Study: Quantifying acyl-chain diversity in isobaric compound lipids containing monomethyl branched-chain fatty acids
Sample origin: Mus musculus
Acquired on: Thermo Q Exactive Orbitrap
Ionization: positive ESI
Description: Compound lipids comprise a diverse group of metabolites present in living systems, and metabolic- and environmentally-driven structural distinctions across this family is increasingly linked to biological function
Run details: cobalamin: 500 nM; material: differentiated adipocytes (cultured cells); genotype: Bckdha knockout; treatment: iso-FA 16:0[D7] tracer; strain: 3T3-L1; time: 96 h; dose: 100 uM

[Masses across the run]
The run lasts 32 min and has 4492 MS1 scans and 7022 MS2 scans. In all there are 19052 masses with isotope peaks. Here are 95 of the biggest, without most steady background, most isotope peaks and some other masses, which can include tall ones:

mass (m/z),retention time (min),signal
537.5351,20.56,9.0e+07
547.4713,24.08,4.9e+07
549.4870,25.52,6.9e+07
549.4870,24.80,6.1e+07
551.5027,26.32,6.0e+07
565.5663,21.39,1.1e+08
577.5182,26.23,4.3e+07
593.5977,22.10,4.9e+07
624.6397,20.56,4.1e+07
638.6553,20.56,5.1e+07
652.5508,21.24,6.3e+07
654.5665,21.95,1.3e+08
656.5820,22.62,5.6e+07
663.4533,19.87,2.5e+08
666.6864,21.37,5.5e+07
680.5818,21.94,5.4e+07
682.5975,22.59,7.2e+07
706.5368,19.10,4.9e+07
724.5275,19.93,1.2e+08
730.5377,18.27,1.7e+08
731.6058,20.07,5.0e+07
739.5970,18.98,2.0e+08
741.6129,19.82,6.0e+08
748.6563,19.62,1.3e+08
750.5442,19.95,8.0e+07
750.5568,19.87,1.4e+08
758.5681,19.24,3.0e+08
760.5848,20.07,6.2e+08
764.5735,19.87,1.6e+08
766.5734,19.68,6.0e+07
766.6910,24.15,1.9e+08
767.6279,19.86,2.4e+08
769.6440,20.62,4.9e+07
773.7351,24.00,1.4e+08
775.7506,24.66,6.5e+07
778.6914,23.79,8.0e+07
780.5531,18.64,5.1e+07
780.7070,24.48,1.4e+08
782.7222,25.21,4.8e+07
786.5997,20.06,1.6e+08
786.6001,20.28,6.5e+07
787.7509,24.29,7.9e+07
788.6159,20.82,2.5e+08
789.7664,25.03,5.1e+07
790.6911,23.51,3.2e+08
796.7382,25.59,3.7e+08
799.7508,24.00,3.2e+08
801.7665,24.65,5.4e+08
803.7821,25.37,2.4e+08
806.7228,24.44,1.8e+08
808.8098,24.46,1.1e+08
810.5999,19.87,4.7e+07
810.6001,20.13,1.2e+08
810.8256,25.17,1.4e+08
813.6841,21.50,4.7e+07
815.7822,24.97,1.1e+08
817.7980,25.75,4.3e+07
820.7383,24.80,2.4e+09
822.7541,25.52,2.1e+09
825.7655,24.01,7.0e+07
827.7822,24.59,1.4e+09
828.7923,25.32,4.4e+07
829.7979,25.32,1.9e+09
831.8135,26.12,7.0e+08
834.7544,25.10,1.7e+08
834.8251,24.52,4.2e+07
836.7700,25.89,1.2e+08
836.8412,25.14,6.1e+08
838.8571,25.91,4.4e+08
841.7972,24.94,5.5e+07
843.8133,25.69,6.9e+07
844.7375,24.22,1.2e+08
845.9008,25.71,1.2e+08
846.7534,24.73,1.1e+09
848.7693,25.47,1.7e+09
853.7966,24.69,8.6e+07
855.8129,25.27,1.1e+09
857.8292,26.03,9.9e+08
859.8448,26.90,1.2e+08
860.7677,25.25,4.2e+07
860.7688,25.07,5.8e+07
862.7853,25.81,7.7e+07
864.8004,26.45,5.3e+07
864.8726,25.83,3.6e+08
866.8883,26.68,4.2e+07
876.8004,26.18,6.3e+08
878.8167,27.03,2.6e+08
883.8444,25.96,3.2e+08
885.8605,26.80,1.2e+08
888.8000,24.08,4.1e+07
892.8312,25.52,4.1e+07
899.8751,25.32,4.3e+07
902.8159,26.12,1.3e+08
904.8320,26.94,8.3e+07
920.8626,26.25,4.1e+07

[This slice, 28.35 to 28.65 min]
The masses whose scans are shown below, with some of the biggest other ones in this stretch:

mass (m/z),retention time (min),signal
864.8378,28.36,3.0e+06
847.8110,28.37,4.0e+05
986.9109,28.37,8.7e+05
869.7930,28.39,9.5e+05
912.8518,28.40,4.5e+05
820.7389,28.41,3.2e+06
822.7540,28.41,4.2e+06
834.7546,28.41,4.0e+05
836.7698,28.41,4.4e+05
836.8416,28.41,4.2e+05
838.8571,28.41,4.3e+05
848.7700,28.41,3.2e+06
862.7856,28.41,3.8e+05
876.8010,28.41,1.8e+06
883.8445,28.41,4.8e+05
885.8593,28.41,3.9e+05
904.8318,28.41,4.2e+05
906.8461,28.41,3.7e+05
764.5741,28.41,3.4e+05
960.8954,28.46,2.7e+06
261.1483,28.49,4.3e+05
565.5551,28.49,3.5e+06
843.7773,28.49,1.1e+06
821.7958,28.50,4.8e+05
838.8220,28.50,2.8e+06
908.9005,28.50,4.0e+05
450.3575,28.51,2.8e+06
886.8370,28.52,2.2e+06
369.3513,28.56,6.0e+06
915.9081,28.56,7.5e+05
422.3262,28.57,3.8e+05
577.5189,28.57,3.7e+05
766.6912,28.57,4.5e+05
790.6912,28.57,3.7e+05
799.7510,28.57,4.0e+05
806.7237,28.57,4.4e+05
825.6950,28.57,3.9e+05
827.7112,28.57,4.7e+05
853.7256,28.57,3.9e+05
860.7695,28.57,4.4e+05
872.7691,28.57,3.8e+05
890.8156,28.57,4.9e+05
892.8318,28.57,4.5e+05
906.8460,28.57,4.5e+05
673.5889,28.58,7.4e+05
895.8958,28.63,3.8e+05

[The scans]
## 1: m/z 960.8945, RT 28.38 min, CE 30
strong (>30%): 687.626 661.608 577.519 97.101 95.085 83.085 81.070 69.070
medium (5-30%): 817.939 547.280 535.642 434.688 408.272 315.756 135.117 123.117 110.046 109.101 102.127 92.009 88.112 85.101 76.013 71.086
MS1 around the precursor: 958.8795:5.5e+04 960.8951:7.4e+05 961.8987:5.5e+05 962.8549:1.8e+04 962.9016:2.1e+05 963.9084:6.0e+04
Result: Composition C61H118NO6+; not identified further. (p = 1.00).
Peak assignments: m/z 69.070 C5H9+; m/z 71.086 C5H11+; m/z 81.070 C6H9+; m/z 83.085 C6H11+; m/z 85.101 C6H13+; m/z 95.085 C7H11+; m/z 97.101 C7H13+; m/z 109.101 C8H13+; m/z 123.117 C9H15+; m/z 135.117 C10H15+; m/z 577.519 C37H69O4+; m/z 687.626 C45H83O4+

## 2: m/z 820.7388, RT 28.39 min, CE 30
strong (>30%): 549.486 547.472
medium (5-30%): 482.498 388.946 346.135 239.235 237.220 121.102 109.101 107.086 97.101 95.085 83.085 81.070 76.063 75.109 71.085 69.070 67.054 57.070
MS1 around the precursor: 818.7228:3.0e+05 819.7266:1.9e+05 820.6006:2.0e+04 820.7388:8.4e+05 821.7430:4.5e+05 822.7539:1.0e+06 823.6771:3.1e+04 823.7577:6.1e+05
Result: Level 3: TG 48:2 | C51H94O6 | [M+NH4]+. Sum composition; the individual chains are not resolved.
Peak assignments: m/z 57.070 C4H9+; m/z 67.054 C5H7+; m/z 69.070 C5H9+; m/z 71.085 C5H11+; m/z 81.070 C6H9+; m/z 83.085 C6H11+; m/z 95.085 C7H11+; m/z 97.101 C7H13+; m/z 107.086 C8H11+; m/z 109.101 C8H13+; m/z 121.102 C9H13+; m/z 237.220 C16H29O+; m/z 547.472 C35H63O4+; m/z 549.486 C35H65O4+

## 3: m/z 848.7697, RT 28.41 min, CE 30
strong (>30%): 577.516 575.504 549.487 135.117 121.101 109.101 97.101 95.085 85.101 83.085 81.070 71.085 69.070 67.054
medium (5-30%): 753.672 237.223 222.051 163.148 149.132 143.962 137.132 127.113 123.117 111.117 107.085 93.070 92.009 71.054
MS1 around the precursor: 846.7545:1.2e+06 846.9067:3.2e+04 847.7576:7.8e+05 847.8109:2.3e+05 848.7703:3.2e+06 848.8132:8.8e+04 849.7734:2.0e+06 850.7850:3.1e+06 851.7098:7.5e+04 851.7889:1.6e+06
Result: Lipid: TG 50:2 (C53H98O6, [M+NH4]+). Only the total of carbons and double bonds is known.
Peak assignments: m/z 67.054 C5H7+; m/z 69.070 C5H9+; m/z 71.085 C5H11+; m/z 81.070 C6H9+; m/z 83.085 C6H11+; m/z 85.101 C6H13+; m/z 93.070 C7H9+; m/z 95.085 C7H11+; m/z 97.101 C7H13+; m/z 107.085 C8H11+; m/z 109.101 C8H13+; m/z 111.117 C8H15+; m/z 121.101 C9H13+; m/z 123.117 C9H15+; m/z 135.117 C10H15+; m/z 137.132 C10H17+; m/z 149.132 C11H17+; m/z 163.148 C12H19+; m/z 549.487 C35H65O4+; m/z 577.516 C37H69O4+; m/z 753.672 C50H89O4+

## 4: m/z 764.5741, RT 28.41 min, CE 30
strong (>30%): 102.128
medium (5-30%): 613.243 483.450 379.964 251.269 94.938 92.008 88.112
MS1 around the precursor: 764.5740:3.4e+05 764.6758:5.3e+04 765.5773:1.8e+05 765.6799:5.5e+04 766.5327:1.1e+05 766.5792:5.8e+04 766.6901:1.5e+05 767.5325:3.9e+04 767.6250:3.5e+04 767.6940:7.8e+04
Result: Small ions: 102.128 C6H16N+, 88.112 C5H14N+. No formula scored well. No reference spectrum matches.

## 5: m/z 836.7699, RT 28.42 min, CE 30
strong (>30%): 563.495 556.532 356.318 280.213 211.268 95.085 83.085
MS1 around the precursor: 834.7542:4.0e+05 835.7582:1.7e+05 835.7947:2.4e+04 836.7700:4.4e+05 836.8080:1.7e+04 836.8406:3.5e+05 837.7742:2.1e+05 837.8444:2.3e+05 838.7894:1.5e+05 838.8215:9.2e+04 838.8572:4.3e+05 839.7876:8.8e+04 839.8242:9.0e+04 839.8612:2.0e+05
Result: Ion formula probably C52H102NO6+.

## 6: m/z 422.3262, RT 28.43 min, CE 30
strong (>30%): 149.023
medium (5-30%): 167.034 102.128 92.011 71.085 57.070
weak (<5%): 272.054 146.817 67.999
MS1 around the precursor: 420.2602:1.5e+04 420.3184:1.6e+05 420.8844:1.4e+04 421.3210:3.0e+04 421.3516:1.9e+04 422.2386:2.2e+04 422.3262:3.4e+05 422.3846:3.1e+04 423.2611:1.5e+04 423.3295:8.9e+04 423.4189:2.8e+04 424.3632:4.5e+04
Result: C25H44NO4+; most likely C25H40O4 as [M+NH4]+. No structure assigned. (p = 0.92).
Peak assignments: m/z 57.070 C4H9+; m/z 71.085 C5H11+; m/z 149.023 C8H5O3+; m/z 167.034 C8H7O4+

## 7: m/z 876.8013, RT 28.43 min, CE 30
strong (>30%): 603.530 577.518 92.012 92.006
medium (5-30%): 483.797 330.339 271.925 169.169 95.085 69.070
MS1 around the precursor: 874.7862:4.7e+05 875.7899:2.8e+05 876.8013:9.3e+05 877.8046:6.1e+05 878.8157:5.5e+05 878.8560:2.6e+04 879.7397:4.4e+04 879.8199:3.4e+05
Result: [M+NH4]+ of TG 52:2, C55H102O6 (rule-based lipid annotation).
Peak assignments: m/z 69.070 C5H9+; m/z 95.085 C7H11+; m/z 577.518 C37H69O4+

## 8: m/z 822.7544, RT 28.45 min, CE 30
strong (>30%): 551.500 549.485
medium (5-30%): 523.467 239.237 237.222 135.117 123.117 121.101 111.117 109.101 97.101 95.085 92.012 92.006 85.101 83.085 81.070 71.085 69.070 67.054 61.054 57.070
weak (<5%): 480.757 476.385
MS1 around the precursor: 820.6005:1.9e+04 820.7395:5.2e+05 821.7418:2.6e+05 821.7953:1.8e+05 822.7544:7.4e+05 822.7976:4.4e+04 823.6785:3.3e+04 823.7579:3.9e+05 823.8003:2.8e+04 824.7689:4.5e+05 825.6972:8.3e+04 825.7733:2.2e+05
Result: [M+NH4]+ of TG 48:1, C51H96O6 (rule-based lipid annotation). Sum composition; the individual chains are not resolved.
Peak assignments: m/z 57.070 C4H9+; m/z 67.054 C5H7+; m/z 69.070 C5H9+; m/z 71.085 C5H11+; m/z 81.070 C6H9+; m/z 83.085 C6H11+; m/z 85.101 C6H13+; m/z 95.085 C7H11+; m/z 97.101 C7H13+; m/z 109.101 C8H13+; m/z 111.117 C8H15+; m/z 121.101 C9H13+; m/z 123.117 C9H15+; m/z 135.117 C10H15+; m/z 237.222 C16H29O+; m/z 239.237 C16H31O+; m/z 549.485 C35H65O4+; m/z 551.500 C35H67O4+

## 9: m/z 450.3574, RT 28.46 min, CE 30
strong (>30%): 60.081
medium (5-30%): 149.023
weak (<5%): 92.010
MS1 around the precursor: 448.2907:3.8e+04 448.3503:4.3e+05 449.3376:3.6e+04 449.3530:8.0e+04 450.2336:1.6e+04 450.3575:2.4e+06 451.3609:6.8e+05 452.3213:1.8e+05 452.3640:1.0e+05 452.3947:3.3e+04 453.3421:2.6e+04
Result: Composition C27H48NO4+; not identified further. (p = 0.97).
Peak assignments: m/z 60.081 C3H10N+; m/z 149.023 C8H5O3+

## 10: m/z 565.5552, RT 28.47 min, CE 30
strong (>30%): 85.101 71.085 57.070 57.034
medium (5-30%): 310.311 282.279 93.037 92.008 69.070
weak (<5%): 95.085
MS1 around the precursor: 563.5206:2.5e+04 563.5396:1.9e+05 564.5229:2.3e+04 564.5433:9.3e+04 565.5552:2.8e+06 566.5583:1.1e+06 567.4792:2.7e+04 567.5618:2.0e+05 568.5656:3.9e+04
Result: Formula C37H72O3 ([M+H]+), rings plus double bonds: 2. No structure assigned.
Peak assignments: m/z 57.034 C3H5O+; m/z 57.070 C4H9+; m/z 69.070 C5H9+; m/z 71.085 C5H11+; m/z 85.101 C6H13+; m/z 95.085 C7H11+

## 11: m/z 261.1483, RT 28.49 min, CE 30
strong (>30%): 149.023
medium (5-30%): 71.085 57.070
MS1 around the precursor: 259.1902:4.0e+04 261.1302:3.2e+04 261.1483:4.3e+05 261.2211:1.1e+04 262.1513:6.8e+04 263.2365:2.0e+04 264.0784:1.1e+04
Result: Composition C16H21O3+; not identified further. (p = 1.00).
Peak assignments: m/z 57.070 C4H9+; m/z 71.085 C5H11+; m/z 149.023 C8H5O3+

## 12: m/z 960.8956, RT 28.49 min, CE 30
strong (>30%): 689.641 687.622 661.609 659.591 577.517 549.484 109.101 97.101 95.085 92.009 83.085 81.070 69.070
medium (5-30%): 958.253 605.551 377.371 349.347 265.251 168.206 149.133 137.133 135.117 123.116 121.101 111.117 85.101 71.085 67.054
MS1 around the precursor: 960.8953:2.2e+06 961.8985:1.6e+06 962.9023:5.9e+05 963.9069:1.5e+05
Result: Composition C61H118NO6+; not identified further. (p = 1.00).
Peak assignments: m/z 67.054 C5H7+; m/z 69.070 C5H9+; m/z 71.085 C5H11+; m/z 81.070 C6H9+; m/z 83.085 C6H11+; m/z 85.101 C6H13+; m/z 95.085 C7H11+; m/z 97.101 C7H13+; m/z 109.101 C8H13+; m/z 111.117 C8H15+; m/z 121.101 C9H13+; m/z 123.116 C9H15+; m/z 135.117 C10H15+; m/z 137.133 C10H17+; m/z 149.133 C11H17+; m/z 265.251 C18H33O+; m/z 577.517 C37H69O4+; m/z 605.551 C39H73O4+; m/z 661.609 C43H81O4+; m/z 689.641 C45H85O4+

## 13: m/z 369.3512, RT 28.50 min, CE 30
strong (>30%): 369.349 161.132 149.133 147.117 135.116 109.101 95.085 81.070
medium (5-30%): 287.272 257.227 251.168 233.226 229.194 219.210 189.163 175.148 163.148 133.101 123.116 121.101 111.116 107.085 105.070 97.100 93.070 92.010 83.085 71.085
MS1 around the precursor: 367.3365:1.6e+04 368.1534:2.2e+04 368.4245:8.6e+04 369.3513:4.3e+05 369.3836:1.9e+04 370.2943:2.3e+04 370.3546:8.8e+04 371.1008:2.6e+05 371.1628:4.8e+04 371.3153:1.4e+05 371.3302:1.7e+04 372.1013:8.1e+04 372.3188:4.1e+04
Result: Composition C27H45+; not identified further. (p = 1.00).
Peak assignments: m/z 71.085 C5H11+; m/z 81.070 C6H9+; m/z 83.085 C6H11+; m/z 93.070 C7H9+; m/z 95.085 C7H11+; m/z 97.100 C7H13+; m/z 105.070 C8H9+; m/z 107.085 C8H11+; m/z 109.101 C8H13+; m/z 111.116 C8H15+; m/z 121.101 C9H13+; m/z 123.116 C9H15+; m/z 133.101 C10H13+; m/z 135.116 C10H15+; m/z 147.117 C11H15+; m/z 149.133 C11H17+; m/z 161.132 C12H17+; m/z 163.148 C12H19+; m/z 175.148 C13H19+; m/z 189.163 C14H21+; m/z 219.210 C16H27+; m/z 229.194 C17H25+; m/z 233.226 C17H29+; m/z 257.227 C19H29+; m/z 287.272 C21H35+; m/z 369.349 C27H45+ precursor

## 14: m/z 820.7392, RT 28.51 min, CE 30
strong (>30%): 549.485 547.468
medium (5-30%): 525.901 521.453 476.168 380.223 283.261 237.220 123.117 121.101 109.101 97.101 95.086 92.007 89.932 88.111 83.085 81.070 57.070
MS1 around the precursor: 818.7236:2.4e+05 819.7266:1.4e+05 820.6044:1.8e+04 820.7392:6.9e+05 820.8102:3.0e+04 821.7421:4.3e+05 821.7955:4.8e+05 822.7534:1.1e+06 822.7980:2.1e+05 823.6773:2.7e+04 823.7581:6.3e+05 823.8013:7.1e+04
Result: Lipid: TG 48:2 (C51H94O6, [M+NH4]+).
Peak assignments: m/z 57.070 C4H9+; m/z 81.070 C6H9+; m/z 83.085 C6H11+; m/z 88.111 C5H14N+; m/z 95.086 C7H11+; m/z 97.101 C7H13+; m/z 109.101 C8H13+; m/z 121.101 C9H13+; m/z 123.117 C9H15+; m/z 237.220 C16H29O+; m/z 549.485 C35H65O4+

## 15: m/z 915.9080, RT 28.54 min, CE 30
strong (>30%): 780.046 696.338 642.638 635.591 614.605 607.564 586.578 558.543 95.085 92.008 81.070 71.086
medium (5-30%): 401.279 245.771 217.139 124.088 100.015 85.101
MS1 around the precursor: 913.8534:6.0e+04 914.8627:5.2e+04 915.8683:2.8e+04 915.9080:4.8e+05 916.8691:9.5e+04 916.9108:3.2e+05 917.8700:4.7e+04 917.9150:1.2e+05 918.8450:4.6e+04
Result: Small ions: 95.085 C7H11+, 85.101 C6H13+, 81.070 C6H9+, 71.086 C5H11+. No formula scored well. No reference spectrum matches.

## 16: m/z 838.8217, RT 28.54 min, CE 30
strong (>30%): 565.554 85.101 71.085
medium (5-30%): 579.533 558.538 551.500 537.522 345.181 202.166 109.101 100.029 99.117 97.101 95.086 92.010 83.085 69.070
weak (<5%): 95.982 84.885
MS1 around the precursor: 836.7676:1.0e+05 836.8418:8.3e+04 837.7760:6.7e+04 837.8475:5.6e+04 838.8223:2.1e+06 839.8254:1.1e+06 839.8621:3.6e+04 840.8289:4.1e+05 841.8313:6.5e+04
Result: Ion formula probably C53H108NO5+.
Peak assignments: m/z 69.070 C5H9+; m/z 71.085 C5H11+; m/z 83.085 C6H11+; m/z 85.101 C6H13+; m/z 95.086 C7H11+; m/z 97.101 C7H13+; m/z 99.117 C7H15+; m/z 109.101 C8H13+; m/z 537.522 C35H69O3+; m/z 565.554 C37H73O3+

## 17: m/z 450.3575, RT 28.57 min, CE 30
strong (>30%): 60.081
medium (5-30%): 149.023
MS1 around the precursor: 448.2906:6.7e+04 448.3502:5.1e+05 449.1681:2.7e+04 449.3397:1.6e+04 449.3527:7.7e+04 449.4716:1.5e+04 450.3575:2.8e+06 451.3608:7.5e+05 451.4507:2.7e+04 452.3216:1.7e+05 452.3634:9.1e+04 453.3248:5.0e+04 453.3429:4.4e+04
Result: Composition C27H48NO4+; not identified further. (p = 0.97).
Peak assignments: m/z 60.081 C3H10N+; m/z 149.023 C8H5O3+

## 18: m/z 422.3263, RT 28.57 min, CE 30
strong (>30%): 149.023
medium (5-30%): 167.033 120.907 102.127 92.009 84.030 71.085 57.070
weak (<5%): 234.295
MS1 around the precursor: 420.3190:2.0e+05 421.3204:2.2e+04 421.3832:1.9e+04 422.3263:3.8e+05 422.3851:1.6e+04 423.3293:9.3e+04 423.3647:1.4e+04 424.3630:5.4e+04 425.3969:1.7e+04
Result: C25H44NO4+; most likely C25H40O4 as [M+NH4]+. No structure assigned. (p = 0.93). Likely class: Benzene and substituted derivatives.
Peak assignments: m/z 57.070 C4H9+; m/z 71.085 C5H11+; m/z 149.023 C8H5O3+; m/z 167.033 C8H7O4+

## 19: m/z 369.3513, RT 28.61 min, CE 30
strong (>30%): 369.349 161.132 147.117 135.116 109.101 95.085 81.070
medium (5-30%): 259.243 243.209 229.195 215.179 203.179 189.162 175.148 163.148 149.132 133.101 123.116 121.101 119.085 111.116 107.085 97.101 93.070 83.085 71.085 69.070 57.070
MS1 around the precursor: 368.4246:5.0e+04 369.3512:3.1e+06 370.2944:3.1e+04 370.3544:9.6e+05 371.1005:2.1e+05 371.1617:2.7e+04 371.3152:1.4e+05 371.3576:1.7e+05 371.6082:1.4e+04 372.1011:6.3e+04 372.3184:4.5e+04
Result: Composition C27H45+; not identified further. (p = 1.00).
Peak assignments: m/z 57.070 C4H9+; m/z 69.070 C5H9+; m/z 71.085 C5H11+; m/z 81.070 C6H9+; m/z 83.085 C6H11+; m/z 93.070 C7H9+; m/z 95.085 C7H11+; m/z 97.101 C7H13+; m/z 107.085 C8H11+; m/z 109.101 C8H13+; m/z 111.116 C8H15+; m/z 119.085 C9H11+; m/z 121.101 C9H13+; m/z 123.116 C9H15+; m/z 133.101 C10H13+; m/z 135.116 C10H15+; m/z 147.117 C11H15+; m/z 149.132 C11H17+; m/z 161.132 C12H17+; m/z 163.148 C12H19+; m/z 175.148 C13H19+; m/z 189.162 C14H21+; m/z 203.179 C15H23+; m/z 215.179 C16H23+; m/z 229.195 C17H25+; m/z 369.349 C27H45+ precursor

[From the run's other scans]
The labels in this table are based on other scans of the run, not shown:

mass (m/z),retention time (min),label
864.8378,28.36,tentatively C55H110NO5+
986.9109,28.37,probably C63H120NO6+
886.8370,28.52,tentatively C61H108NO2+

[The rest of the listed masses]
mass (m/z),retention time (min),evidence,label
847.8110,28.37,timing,probably [M+H]+ of the molecule that gives 864.8378 (tentatively C55H106O5)
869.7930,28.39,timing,probably [M+Na]+ of the molecule that gives 864.8378 (tentatively C55H106O5)
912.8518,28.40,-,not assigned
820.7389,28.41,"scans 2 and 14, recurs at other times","TG 48:2, C51H94O6 [M+NH4]+ (perhaps background, or a peak's tail)"
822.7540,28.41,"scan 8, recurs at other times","TG 48:1, C51H96O6 [M+NH4]+ (perhaps background, or a peak's tail)"
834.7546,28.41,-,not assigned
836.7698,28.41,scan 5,tentatively C52H102NO6+
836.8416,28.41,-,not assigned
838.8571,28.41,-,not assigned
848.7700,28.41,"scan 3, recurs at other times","TG 50:2, C53H98O6 [M+NH4]+ (perhaps background, or a peak's tail)"
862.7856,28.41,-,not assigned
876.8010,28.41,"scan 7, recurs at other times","TG 52:2, C55H102O6 [M+NH4]+ (perhaps background, or a peak's tail)"
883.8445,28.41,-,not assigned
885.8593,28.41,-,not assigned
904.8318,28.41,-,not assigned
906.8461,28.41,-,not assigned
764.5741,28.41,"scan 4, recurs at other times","not assigned (perhaps background, or a peak's tail)"
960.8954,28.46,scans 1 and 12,C61H118NO6+
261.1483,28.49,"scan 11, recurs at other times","C16H21O3+ (perhaps background, or a peak's tail)"
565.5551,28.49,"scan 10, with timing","C37H73O3+, probably an in-source fragment of the molecule that gives 838.8220 (tentatively C53H104O5)"
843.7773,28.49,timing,probably [M+Na]+ of the molecule that gives 838.8220 (tentatively C53H104O5)
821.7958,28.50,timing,probably [M+H]+ of the molecule that gives 838.8220 (tentatively C53H104O5)
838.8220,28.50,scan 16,"tentatively C53H108NO5+, which with 821.7958, 843.7773 and 565.5551 fits [M+NH4]+ of C53H104O5"
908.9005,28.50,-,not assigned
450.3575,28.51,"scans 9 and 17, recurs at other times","C27H48NO4+ (perhaps background, or a peak's tail)"
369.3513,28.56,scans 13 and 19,C27H45+
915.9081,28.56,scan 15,not assigned
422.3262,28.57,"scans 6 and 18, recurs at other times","probably C25H40O4 [M+NH4]+ (perhaps background, or a peak's tail)"
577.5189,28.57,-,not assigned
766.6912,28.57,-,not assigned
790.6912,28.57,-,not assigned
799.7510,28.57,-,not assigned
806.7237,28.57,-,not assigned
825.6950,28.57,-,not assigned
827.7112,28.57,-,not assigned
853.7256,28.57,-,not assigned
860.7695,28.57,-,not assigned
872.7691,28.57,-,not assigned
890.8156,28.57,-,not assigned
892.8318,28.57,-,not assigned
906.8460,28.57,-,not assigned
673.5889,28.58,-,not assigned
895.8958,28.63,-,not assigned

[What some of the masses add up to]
- At 28.36 min, 3 masses probably come from one molecule, C55H106O5: 864.8378 [M+NH4]+, 847.8110 [M+H]+ and 869.7930 [M+Na]+.
- At 28.50 min, 4 masses probably come from one molecule, C53H104O5: 838.8220 [M+NH4]+, 821.7958 [M+H]+, 843.7773 [M+Na]+ and 565.5551 fragment.